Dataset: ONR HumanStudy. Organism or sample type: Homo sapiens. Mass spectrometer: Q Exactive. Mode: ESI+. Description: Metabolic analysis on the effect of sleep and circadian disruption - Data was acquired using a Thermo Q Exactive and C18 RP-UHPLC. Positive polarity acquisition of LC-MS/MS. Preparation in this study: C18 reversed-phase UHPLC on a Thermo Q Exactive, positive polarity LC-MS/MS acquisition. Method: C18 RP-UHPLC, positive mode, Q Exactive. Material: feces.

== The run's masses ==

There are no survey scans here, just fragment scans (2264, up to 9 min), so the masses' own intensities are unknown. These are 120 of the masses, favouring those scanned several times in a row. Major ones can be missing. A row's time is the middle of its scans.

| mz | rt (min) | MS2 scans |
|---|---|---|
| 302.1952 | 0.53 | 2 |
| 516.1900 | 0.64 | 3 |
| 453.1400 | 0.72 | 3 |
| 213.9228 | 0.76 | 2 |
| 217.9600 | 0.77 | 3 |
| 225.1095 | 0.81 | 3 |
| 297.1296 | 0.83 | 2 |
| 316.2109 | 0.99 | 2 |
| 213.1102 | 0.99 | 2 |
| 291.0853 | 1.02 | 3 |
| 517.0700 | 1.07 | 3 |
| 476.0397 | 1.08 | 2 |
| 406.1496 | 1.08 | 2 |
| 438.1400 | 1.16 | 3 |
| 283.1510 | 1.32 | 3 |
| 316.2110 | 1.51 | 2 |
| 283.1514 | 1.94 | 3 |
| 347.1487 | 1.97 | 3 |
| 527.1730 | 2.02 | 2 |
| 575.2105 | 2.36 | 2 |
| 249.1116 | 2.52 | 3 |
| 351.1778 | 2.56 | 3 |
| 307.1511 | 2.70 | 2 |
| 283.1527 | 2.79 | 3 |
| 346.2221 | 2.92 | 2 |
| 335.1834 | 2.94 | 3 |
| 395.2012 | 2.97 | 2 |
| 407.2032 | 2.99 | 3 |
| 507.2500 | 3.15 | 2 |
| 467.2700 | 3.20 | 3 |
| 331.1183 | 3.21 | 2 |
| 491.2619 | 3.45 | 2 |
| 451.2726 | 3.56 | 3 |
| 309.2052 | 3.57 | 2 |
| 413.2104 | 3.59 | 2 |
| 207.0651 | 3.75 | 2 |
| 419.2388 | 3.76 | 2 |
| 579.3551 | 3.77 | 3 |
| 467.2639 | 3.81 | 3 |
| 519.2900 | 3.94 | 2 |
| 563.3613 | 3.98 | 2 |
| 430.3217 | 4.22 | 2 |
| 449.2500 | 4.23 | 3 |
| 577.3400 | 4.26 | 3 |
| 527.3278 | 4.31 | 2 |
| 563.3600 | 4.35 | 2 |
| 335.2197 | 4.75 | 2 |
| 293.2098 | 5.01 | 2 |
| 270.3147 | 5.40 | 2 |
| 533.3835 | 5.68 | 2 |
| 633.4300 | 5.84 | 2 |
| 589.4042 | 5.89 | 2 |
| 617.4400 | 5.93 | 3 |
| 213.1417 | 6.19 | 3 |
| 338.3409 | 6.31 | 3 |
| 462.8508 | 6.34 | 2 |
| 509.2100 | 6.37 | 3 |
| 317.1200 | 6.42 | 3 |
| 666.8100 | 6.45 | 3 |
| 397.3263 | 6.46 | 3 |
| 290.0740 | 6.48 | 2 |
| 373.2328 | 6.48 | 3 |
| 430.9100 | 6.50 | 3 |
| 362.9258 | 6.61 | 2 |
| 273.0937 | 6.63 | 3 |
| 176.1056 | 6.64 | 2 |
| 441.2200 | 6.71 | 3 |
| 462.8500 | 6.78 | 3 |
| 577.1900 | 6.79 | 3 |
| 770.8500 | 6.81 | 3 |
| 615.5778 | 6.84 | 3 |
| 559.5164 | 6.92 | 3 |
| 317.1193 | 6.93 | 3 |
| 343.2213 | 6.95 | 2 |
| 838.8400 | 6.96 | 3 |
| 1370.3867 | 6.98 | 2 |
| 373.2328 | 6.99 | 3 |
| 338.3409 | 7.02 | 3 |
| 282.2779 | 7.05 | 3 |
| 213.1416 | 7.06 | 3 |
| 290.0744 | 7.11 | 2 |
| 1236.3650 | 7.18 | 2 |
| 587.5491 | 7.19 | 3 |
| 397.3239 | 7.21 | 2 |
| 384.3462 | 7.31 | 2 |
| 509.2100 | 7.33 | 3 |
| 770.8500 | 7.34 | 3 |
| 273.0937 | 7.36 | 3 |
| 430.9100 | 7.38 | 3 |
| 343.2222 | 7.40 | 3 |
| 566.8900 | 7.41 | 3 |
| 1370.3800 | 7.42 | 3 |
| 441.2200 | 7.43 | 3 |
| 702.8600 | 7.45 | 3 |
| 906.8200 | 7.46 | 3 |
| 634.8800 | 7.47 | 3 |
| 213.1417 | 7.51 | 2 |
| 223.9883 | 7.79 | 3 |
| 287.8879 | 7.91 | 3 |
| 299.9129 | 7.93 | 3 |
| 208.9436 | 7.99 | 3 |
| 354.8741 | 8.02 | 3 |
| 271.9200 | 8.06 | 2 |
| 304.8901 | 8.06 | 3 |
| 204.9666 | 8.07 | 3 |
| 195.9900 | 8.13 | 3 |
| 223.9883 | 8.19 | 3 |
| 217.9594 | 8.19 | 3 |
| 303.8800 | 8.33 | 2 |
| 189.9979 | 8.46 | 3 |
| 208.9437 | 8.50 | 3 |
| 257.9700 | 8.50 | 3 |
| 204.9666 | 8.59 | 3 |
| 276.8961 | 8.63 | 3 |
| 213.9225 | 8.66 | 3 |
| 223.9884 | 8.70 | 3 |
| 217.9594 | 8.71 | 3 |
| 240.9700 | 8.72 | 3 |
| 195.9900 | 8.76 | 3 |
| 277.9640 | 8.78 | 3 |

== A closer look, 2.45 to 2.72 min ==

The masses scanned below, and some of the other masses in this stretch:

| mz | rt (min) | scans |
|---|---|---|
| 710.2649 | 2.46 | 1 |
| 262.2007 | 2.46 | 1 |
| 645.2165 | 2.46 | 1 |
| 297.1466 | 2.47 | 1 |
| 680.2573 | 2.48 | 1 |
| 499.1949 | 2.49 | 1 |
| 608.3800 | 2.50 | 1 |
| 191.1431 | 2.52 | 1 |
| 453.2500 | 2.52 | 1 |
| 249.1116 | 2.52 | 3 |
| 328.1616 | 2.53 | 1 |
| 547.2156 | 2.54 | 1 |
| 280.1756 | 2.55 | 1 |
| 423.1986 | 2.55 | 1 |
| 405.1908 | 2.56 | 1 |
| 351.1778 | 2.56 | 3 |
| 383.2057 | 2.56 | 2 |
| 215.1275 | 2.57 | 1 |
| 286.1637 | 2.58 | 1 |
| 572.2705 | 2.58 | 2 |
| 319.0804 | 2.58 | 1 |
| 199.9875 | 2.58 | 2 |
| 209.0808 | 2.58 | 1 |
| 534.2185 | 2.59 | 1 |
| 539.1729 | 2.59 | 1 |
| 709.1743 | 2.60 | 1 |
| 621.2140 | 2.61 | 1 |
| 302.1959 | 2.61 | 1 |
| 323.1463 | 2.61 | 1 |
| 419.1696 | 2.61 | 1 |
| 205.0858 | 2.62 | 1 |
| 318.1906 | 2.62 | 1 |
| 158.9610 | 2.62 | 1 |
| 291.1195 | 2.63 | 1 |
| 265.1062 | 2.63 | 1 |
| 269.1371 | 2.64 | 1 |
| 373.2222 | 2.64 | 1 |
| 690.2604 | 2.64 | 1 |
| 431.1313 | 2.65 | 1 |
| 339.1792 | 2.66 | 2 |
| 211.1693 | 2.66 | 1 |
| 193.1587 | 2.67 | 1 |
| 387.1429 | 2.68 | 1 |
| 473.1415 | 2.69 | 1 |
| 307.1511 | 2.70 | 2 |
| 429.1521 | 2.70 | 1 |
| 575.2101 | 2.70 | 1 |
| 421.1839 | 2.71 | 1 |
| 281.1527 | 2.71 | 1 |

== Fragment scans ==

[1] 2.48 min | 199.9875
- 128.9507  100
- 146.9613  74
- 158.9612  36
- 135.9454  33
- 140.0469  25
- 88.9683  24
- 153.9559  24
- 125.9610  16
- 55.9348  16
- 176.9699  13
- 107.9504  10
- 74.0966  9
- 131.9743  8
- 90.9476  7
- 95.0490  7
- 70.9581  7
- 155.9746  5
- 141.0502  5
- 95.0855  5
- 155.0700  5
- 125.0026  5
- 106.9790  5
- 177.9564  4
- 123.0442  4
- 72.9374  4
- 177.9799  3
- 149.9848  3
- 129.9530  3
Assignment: Reads as inorganic or metal-containing ion.

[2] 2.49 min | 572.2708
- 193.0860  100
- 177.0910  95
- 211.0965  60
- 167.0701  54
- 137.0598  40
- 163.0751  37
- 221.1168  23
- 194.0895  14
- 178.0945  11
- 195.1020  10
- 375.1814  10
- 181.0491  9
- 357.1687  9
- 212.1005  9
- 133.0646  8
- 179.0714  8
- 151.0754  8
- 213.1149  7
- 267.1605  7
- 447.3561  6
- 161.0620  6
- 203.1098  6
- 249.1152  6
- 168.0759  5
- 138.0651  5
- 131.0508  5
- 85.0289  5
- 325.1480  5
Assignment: Ion C27H42NO12+, likely [M+NH4]+ of C27H38O12; structure open.
Assigned peaks: m/z 85.0289 C4H5O2+ | m/z 133.0646 C9H9O+ | m/z 137.0598 C8H9O2+ | m/z 151.0754 C9H11O2+ | m/z 163.0751 C10H11O2+ | m/z 167.0701 C9H11O3+ | m/z 177.0910 C11H13O2+ | m/z 179.0714 C10H11O3+ | m/z 181.0491 C9H9O4+ | m/z 193.0860 C11H13O3+ | m/z 195.1020 C11H15O3+ | m/z 211.0965 C11H15O4+ | m/z 221.1168 C13H17O3+ | m/z 267.1605 C15H23O4+ | m/z 325.1480 C13H25O9+ | m/z 375.1814 C21H27O6+

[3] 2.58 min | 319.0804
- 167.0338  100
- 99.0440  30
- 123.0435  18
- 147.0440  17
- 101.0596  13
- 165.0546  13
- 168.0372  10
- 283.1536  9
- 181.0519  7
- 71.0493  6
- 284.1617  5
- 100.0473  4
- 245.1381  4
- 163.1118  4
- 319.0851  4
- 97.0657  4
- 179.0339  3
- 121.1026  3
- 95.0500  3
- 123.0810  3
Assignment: Ion C16H15O7+, likely [M+H]+ of C16H14O7; structure open. Class: Flavonoids.
Assigned peaks: m/z 71.0493 C4H7O+ | m/z 99.0440 C5H7O2+ | m/z 101.0596 C5H9O2+ | m/z 123.0435 C7H7O2+ | m/z 147.0440 C9H7O2+ | m/z 165.0546 C9H9O3+ | m/z 167.0338 C8H7O4+
Structure candidates for C16H14O7 [M+H]+, most likely first: O=Cc1c(O)cc(O)c2c1OC(c1ccc(O)c(O)c1)C(O)C2 0.09 | O=Cc1c(O)cc2c(c1O)CC(O)C(c1ccc(O)c(O)c1)O2 0.08 | none of these 0.83

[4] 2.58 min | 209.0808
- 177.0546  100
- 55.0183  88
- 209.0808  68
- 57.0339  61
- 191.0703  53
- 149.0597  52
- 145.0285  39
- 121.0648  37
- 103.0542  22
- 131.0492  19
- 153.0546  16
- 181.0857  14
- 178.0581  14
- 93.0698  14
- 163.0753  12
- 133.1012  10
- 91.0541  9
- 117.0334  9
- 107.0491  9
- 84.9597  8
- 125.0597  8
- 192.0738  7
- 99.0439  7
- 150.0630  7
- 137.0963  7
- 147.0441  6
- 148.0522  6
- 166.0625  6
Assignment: Tentative: Sinapaldehyde (C11H12O4, [M+H]+), c1(OC)cc(C=CC=O)cc(OC)c1O, or a close isomer.
Assigned peaks: m/z 55.0183 C3H3O+ | m/z 91.0541 C7H7+ | m/z 93.0698 C7H9+ | m/z 103.0542 C8H7+ | m/z 107.0491 C7H7O+ | m/z 117.0334 C8H5O+ (C3H8O3 lost) | m/z 121.0648 C8H9O+ (C3H4O3 lost) | m/z 131.0492 C9H7O+ (C2H6O3 lost) | m/z 145.0285 C9H5O2+ | m/z 147.0441 C9H7O2+ (C2H6O2 lost) | m/z 149.0597 C9H9O2+ (C2H4O2 lost) | m/z 153.0546 C8H9O3+ (C3H4O lost) | m/z 177.0546 C10H9O3+ (CH4O lost) | m/z 191.0703 C11H11O3+ (H2O lost) | m/z 209.0808 C11H13O4+ precursor

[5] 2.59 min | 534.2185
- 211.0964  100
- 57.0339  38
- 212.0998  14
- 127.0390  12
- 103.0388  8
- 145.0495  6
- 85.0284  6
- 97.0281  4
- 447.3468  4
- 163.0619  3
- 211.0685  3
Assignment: Ion C23H36NO13+, likely [M+NH4]+ of C23H32O13; structure open.
Assigned peaks: m/z 57.0339 C3H5O+ | m/z 85.0284 C4H5O2+ | m/z 97.0281 C5H5O2+ | m/z 103.0388 C4H7O3+ | m/z 127.0390 C6H7O3+ | m/z 145.0495 C6H9O4+ | m/z 211.0964 C11H15O4+

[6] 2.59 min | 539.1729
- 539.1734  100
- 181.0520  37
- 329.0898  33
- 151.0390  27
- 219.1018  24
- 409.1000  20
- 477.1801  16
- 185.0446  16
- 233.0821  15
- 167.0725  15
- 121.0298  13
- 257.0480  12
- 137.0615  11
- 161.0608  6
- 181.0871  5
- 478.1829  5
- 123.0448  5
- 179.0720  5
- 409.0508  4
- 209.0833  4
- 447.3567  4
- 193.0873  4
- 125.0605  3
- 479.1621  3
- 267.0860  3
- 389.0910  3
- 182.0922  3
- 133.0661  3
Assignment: Appears at about the same time as scan 5, and together they fit one molecule, C23H32O13, as [M+NH4]+ there and [M+Na]+ here. So this ion is probably C23H32NaO13+.
Assigned peaks: m/z 121.0298 C7H5O2+ | m/z 123.0448 C7H7O2+ | m/z 125.0605 C7H9O2+ | m/z 133.0661 C9H9O+ | m/z 151.0390 C8H7O3+ | m/z 161.0608 C10H9O2+ | m/z 179.0720 C10H11O3+ | m/z 181.0871 C10H13O3+ | m/z 185.0446 C8H9O5+ | m/z 193.0873 C11H13O3+ | m/z 219.1018 C13H15O3+ | m/z 233.0821 C13H13O4+ | m/z 257.0480 C7H13O10+ | m/z 329.0898 C14H17O9+ | m/z 409.1000 C15H21O13+ | m/z 539.1734 C23H32NaO13+ precursor

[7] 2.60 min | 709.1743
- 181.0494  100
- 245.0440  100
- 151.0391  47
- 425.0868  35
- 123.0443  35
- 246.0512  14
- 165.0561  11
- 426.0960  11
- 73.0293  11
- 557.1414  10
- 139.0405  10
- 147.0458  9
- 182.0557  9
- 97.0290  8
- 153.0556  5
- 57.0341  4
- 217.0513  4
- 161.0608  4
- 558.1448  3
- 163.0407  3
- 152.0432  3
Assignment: Ion C35H33O16+, likely [M+H]+ of C35H32O16; structure open. Class: Flavonoids.
Assigned peaks: m/z 57.0341 C3H5O+ | m/z 73.0293 C3H5O2+ | m/z 97.0290 C5H5O2+ | m/z 123.0443 C7H7O2+ | m/z 139.0405 C7H7O3+ | m/z 151.0391 C8H7O3+ | m/z 153.0556 C8H9O3+ | m/z 165.0561 C9H9O3+ | m/z 181.0494 C9H9O4+ | m/z 245.0440 C13H9O5+ | m/z 425.0868 C22H17O9+ | m/z 557.1414 C31H25O10+

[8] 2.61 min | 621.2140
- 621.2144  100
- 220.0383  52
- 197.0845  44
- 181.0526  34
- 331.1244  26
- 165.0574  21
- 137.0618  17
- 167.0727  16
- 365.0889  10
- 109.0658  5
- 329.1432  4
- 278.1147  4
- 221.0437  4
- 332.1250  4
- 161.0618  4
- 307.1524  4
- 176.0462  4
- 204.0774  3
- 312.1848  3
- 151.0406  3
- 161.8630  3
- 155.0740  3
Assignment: Ion C28H38NaO14+, likely [M+Na]+ of C28H38O14; structure open.

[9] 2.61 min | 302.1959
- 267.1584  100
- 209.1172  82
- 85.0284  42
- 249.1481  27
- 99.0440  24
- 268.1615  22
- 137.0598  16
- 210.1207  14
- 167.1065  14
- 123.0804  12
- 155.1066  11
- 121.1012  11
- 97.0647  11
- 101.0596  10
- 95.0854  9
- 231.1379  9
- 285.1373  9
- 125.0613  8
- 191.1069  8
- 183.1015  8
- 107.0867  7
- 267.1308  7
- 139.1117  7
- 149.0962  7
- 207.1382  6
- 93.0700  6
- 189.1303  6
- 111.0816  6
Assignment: Ion C15H28NO5+, likely [M+NH4]+ of C15H24O5; structure open.
Assigned peaks: m/z 85.0284 C4H5O2+ | m/z 93.0700 C7H9+ | m/z 95.0854 C7H11+ | m/z 97.0647 C6H9O+ | m/z 99.0440 C5H7O2+ | m/z 101.0596 C5H9O2+ | m/z 107.0867 C8H11+ | m/z 111.0816 C7H11O+ | m/z 121.1012 C9H13+ | m/z 125.0613 C7H9O2+ | m/z 137.0598 C8H9O2+ | m/z 139.1117 C9H15O+ | m/z 149.0962 C10H13O+ | m/z 155.1066 C9H15O2+ | m/z 167.1065 C10H15O2+ | m/z 183.1015 C10H15O3+ | m/z 191.1069 C12H15O2+ | m/z 207.1382 C13H19O2+ | m/z 209.1172 C12H17O3+ | m/z 231.1379 C15H19O2+ | m/z 249.1481 C15H21O3+ (2 H2O + NH3 lost) | m/z 267.1584 C15H23O4+ (H2O + NH3 lost)

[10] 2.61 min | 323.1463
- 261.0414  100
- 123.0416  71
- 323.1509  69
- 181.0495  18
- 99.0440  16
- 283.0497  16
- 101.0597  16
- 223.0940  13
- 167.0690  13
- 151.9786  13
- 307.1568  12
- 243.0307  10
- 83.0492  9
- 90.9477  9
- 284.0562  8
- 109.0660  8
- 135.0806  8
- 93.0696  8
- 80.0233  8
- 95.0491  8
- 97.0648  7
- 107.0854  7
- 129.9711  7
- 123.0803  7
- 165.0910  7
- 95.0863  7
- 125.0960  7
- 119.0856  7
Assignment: Low-mass fragments fit 95.0863 C7H11+. No confident formula. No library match.

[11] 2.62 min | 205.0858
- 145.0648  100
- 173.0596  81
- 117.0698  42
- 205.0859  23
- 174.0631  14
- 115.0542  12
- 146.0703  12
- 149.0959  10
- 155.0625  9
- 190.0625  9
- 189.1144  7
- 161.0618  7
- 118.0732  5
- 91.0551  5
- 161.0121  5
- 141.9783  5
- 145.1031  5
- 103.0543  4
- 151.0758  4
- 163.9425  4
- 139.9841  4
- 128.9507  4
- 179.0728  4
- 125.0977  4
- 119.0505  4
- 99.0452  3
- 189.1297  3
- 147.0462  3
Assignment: The ion is C12H13O3+.
Assigned peaks: m/z 91.0551 C7H7+ | m/z 103.0543 C8H7+ | m/z 115.0542 C9H7+ (C3H6O3 lost) | m/z 117.0698 C9H9+ (C3H4O3 lost) | m/z 145.0648 C10H9O+ (C2H4O2 lost) | m/z 149.0959 C10H13O+ (C2O2 lost) | m/z 151.0758 C9H11O2+ (C3H2O lost) | m/z 173.0596 C11H9O2+ (CH4O lost) | m/z 205.0859 C12H13O3+ precursor

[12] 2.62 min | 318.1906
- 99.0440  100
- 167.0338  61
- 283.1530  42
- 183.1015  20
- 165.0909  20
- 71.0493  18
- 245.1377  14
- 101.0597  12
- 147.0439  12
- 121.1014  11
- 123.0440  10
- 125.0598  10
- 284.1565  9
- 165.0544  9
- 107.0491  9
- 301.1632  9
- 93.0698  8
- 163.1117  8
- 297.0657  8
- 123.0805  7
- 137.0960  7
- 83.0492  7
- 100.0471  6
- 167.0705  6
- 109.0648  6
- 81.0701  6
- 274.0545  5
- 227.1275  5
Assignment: Ion C15H28NO6+, likely [M+NH4]+ of C15H24O6; structure open.
Assigned peaks: m/z 71.0493 C4H7O+ | m/z 81.0701 C6H9+ | m/z 83.0492 C5H7O+ | m/z 93.0698 C7H9+ | m/z 99.0440 C5H7O2+ | m/z 101.0597 C5H9O2+ | m/z 107.0491 C7H7O+ | m/z 109.0648 C7H9O+ | m/z 121.1014 C9H13+ | m/z 123.0440 C7H7O2+ | m/z 125.0598 C7H9O2+ | m/z 137.0960 C9H13O+ | m/z 147.0439 C9H7O2+ | m/z 163.1117 C11H15O+ | m/z 165.0544 C9H9O3+ | m/z 165.0909 C10H13O2+ | m/z 167.0338 C8H7O4+ | m/z 167.0705 C9H11O3+ | m/z 183.1015 C10H15O3+ | m/z 227.1275 C12H19O4+ (C3H9NO2 lost) | m/z 245.1377 C12H21O5+ (C3H7NO lost) | m/z 283.1530 C15H23O5+ (H2O + NH3 lost) | m/z 301.1632 C15H25O6+ (NH3 lost)

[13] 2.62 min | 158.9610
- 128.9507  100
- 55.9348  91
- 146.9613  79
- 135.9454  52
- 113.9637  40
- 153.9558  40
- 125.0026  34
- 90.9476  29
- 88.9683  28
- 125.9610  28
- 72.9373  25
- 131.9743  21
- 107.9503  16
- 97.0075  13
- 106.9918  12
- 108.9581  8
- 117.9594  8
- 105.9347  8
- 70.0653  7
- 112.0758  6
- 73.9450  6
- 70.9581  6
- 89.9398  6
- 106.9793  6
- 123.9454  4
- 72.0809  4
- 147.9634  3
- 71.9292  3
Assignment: Reads as inorganic or metal-containing ion.

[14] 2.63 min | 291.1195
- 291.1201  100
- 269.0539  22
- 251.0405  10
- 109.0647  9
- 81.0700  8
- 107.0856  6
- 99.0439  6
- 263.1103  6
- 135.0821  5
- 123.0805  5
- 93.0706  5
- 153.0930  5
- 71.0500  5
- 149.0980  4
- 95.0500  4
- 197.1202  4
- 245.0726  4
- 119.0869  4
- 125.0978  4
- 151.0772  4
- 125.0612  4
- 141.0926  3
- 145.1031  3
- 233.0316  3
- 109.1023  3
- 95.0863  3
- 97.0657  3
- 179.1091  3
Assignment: Ion formula probably C14H20NaO5+. This ion alone may not settle the call.
Assigned peaks: m/z 71.0500 C4H7O+ | m/z 81.0700 C6H9+ | m/z 93.0706 C7H9+ | m/z 95.0500 C6H7O+ | m/z 95.0863 C7H11+ | m/z 97.0657 C6H9O+ | m/z 99.0439 C5H7O2+ | m/z 107.0856 C8H11+ | m/z 109.0647 C7H9O+ | m/z 109.1023 C8H13+ | m/z 119.0869 C9H11+ | m/z 125.0612 C7H9O2+ | m/z 135.0821 C9H11O+ | m/z 141.0926 C8H13O2+ | m/z 291.1201 C14H20NaO5+ precursor

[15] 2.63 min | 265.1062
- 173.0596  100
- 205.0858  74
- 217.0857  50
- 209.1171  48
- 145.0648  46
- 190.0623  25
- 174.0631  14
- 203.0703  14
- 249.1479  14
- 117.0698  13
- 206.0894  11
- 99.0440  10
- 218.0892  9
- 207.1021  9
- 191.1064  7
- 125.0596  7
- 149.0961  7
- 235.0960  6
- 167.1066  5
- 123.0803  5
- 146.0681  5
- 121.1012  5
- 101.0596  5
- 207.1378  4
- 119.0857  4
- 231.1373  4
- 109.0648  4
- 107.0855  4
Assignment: The ion is C14H17O5+.
Assigned peaks: m/z 99.0440 C5H7O2+ | m/z 101.0596 C5H9O2+ | m/z 107.0855 C8H11+ | m/z 109.0648 C7H9O+ | m/z 117.0698 C9H9+ | m/z 119.0857 C9H11+ | m/z 121.1012 C9H13+ | m/z 125.0596 C7H9O2+ | m/z 145.0648 C10H9O+ | m/z 149.0961 C10H13O+ | m/z 167.1066 C10H15O2+ (C4H2O3 lost) | m/z 173.0596 C11H9O2+ (C3H8O3 lost) | m/z 191.1064 C12H15O2+ (C2H2O3 lost) | m/z 203.0703 C12H11O3+ (C2H6O2 lost) | m/z 205.0858 C12H13O3+ (C2H4O2 lost) | m/z 207.1021 C12H15O3+ (C2H2O2 lost) | m/z 209.1171 C12H17O3+ (C2O2 lost) | m/z 217.0857 C13H13O3+ (CH4O2 lost) | m/z 235.0960 C13H15O4+ (CH2O lost)
Structure candidates for C14H16O5 [M+H]+, most likely first: COC(=O)C=CC=Cc1cc(OC)c(O)c(OC)c1 0.13 | none of these 0.87

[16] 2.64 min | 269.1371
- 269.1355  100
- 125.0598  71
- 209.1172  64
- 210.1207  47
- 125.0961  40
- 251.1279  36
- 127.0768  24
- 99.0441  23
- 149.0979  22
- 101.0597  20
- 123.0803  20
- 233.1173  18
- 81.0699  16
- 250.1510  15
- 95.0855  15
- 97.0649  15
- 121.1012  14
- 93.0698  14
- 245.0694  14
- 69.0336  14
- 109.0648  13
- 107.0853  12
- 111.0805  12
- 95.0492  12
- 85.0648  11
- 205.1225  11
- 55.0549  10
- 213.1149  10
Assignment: Ion C14H21O5+, likely [M+H]+ of C14H20O5; structure open.
Assigned peaks: m/z 55.0549 C4H7+ | m/z 69.0336 C4H5O+ | m/z 81.0699 C6H9+ | m/z 85.0648 C5H9O+ | m/z 93.0698 C7H9+ | m/z 95.0492 C6H7O+ | m/z 95.0855 C7H11+ | m/z 97.0649 C6H9O+ | m/z 99.0441 C5H7O2+ | m/z 101.0597 C5H9O2+ | m/z 107.0853 C8H11+ | m/z 109.0648 C7H9O+ | m/z 111.0805 C7H11O+ | m/z 121.1012 C9H13+ | m/z 125.0598 C7H9O2+ | m/z 127.0768 C7H11O2+ | m/z 205.1225 C13H17O2+ (CH2O2 + H2O lost) | m/z 209.1172 C12H17O3+ (C2H4O2 lost) | m/z 233.1173 C14H17O3+ (2 H2O lost) | m/z 251.1279 C14H19O4+ (H2O lost) | m/z 269.1355 C14H21O5+ precursor

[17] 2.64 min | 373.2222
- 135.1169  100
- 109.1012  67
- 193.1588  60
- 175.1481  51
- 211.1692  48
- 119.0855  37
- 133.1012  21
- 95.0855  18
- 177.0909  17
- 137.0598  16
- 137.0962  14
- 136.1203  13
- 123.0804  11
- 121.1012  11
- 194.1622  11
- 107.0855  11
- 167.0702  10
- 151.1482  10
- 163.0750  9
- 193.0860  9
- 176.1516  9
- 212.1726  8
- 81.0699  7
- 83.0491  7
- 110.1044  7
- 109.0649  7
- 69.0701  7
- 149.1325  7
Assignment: Ion C19H33O7+, likely [M+H]+ of C19H32O7; structure open.
Assigned peaks: m/z 69.0701 C5H9+ | m/z 81.0699 C6H9+ | m/z 83.0491 C5H7O+ | m/z 95.0855 C7H11+ | m/z 107.0855 C8H11+ | m/z 109.0649 C7H9O+ | m/z 109.1012 C8H13+ | m/z 119.0855 C9H11+ | m/z 121.1012 C9H13+ | m/z 133.1012 C10H13+ | m/z 135.1169 C10H15+ | m/z 137.0598 C8H9O2+ | m/z 137.0962 C9H13O+ | m/z 149.1325 C11H17+ | m/z 151.1482 C11H19+ | m/z 163.0750 C10H11O2+ | m/z 167.0702 C9H11O3+ | m/z 175.1481 C13H19+ | m/z 177.0909 C11H13O2+ | m/z 193.0860 C11H13O3+ | m/z 193.1588 C13H21O+ | m/z 211.1692 C13H23O2+
Structure candidates for C19H32O7 [M+H]+, most likely first: CC1=CC(=O)CC(C)(C)C1CCC(C)OC1OC(CO)C(O)C(O)C1O 0.12 | none of these 0.88

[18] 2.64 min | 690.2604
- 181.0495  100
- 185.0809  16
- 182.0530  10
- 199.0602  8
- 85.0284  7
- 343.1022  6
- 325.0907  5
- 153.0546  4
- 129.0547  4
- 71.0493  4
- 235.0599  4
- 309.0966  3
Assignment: Ion C30H44NO17+, likely [M+NH4]+ of C30H40O17; structure open. Class: Tannins.
Assigned peaks: m/z 71.0493 C4H7O+ | m/z 85.0284 C4H5O2+ | m/z 129.0547 C6H9O3+ | m/z 153.0546 C8H9O3+ | m/z 181.0495 C9H9O4+ | m/z 185.0809 C9H13O4+ | m/z 199.0602 C9H11O5+ | m/z 325.0907 C15H17O8+ | m/z 343.1022 C15H19O9+
Structure candidates for C30H40O17 [M+NH4]+, most likely first: COc1cc(OC)c(OC2OC(COC(=O)c3cc(OC)c(OC4OC(C)C(O)C(O)C4O)c(OC)c3)C(O)C(O)C2O)c(OC)c1 (in silico) 0.07 | COc1cc(OC2OC(COC(=O)c3cc(OC)c(OC4OC(C)C(O)C(O)C4O)c(OC)c3)C(O)C(O)C2O)cc(OC)c1OC (in silico) 0.06 | none of these 0.87

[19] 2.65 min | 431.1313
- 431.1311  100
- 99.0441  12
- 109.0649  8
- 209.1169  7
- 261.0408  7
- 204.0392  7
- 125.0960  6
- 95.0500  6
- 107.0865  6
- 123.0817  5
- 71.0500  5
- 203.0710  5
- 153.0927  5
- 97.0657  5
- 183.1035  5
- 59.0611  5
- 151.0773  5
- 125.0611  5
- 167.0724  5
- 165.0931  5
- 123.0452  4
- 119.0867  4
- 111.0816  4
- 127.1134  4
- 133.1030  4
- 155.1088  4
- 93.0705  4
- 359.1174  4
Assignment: Low-mass fragments fit 125.0611 C7H9O2+, 107.0865 C8H11+, 93.0705 C7H9+, 59.0611 C2H7N2+. No confident formula. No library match.

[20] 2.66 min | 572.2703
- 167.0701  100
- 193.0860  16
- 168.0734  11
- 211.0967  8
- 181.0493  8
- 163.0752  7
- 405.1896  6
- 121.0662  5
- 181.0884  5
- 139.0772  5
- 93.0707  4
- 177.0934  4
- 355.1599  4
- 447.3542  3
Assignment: Tentatively Ssioriside, COc1cc(CC(CO)C(COC2OCC(O)C(O)C2O)Cc2cc(OC)c(O)c(OC)c2)cc(OC)c1O or a related isomer (C27H38O12, [M+NH4]+).
Assigned peaks: m/z 93.0707 C7H9+ | m/z 121.0662 C8H9O+ | m/z 163.0752 C10H11O2+ | m/z 167.0701 C9H11O3+ | m/z 181.0493 C9H9O4+ | m/z 193.0860 C11H13O3+ | m/z 211.0967 C11H15O4+ | m/z 405.1896 C22H29O7+

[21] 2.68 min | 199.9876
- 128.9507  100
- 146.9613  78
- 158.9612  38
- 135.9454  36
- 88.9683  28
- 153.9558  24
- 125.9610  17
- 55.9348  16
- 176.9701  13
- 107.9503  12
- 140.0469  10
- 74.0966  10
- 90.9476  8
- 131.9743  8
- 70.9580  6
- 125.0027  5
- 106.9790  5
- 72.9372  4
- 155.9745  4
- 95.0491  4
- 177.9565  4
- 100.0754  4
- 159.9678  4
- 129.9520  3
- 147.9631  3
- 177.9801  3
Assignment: Reads as inorganic or metal-containing ion.

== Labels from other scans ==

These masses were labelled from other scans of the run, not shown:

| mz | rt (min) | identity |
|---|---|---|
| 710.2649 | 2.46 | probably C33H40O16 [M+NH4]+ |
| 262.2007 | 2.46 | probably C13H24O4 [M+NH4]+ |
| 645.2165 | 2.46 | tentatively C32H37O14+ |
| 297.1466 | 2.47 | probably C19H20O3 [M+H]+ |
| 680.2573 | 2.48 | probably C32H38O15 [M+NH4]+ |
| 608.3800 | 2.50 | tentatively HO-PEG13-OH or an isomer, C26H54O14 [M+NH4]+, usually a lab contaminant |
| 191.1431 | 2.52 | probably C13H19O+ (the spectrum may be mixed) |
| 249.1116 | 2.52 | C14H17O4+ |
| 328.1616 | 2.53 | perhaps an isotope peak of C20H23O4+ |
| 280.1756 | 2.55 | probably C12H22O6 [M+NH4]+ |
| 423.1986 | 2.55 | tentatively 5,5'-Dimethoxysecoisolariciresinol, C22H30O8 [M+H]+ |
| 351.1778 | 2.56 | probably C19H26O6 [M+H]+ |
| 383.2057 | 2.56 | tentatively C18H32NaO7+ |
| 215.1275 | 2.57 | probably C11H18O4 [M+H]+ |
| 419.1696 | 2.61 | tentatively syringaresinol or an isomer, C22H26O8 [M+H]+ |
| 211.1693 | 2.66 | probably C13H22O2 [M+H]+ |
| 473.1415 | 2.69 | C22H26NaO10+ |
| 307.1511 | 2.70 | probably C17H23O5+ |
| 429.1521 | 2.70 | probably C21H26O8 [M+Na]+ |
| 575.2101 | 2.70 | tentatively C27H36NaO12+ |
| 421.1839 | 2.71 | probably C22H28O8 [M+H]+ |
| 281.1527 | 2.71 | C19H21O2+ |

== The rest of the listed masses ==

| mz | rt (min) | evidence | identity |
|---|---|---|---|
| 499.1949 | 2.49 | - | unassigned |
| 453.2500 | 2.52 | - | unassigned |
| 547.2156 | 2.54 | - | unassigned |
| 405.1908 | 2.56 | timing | probably [M+H-H2O]+ of the molecule that gives 423.1986 (tentatively 5,5'-Dimethoxysecoisolariciresinol) |
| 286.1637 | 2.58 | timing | probably [M+NH4]+ of the molecule that gives 269.1371 (C14H20O5) |
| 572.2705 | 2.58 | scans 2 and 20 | tentatively Ssioriside or an isomer, C27H38O12 [M+NH4]+ |
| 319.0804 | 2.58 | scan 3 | probably C16H14O7 [M+H]+ |
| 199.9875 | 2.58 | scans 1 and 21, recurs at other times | probably an inorganic or metal-containing ion (perhaps background, or a peak's tail) |
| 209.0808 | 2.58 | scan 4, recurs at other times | tentatively Sinapaldehyde or an isomer, C11H12O4 [M+H]+ (perhaps background, or a peak's tail) |
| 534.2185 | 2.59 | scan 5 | probably C23H32O13 [M+NH4]+ |
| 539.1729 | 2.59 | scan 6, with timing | probably [M+Na]+ of the molecule that gives 534.2185 (C23H32O13) |
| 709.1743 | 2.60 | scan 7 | probably C35H32O16 [M+H]+ |
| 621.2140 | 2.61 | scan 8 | probably C28H38O14 [M+Na]+ |
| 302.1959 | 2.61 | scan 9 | probably C15H24O5 [M+NH4]+ |
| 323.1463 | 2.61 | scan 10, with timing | probably [M+Na]+ of the molecule that gives 318.1906 (C15H24O6) |
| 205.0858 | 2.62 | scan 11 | C12H13O3+ |
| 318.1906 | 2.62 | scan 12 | probably C15H24O6 [M+NH4]+ |
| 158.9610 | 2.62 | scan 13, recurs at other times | probably an inorganic or metal-containing ion (perhaps background, or a peak's tail) |
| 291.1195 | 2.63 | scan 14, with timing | probably [M+Na]+ of the molecule that gives 269.1371 (C14H20O5) |
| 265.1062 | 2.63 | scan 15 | C14H17O5+ |
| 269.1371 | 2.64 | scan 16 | probably C14H20O5 [M+H]+ |
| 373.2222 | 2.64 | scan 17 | probably C19H32O7 [M+H]+ |
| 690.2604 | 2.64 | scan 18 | probably C30H40O17 [M+NH4]+ |
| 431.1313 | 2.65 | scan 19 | unassigned |
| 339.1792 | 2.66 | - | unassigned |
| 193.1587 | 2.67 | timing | probably [M+H-H2O]+ of the molecule that gives 211.1693 (C13H22O2) |
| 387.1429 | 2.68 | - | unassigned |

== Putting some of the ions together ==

- At 2.55 min, 2 masses probably come from one molecule, tentatively 5,5'-Dimethoxysecoisolariciresinol (C22H30O8): 423.1986 [M+H]+ and 405.1908 [M+H-H2O]+.
- At 2.59 min, 2 masses probably come from one molecule, C23H32O13: 534.2185 [M+NH4]+ and 539.1729 [M+Na]+.
- At 2.62 min, 2 masses probably come from one molecule, C15H24O6: 318.1906 [M+NH4]+ and 323.1463 [M+Na]+.
- At 2.64 min, 3 masses probably come from one molecule, C14H20O5: 269.1371 [M+H]+, 291.1195 [M+Na]+ and 286.1637 [M+NH4]+.
- At 2.66 min, 2 masses probably come from one molecule, C13H22O2: 211.1693 [M+H]+ and 193.1587 [M+H-H2O]+.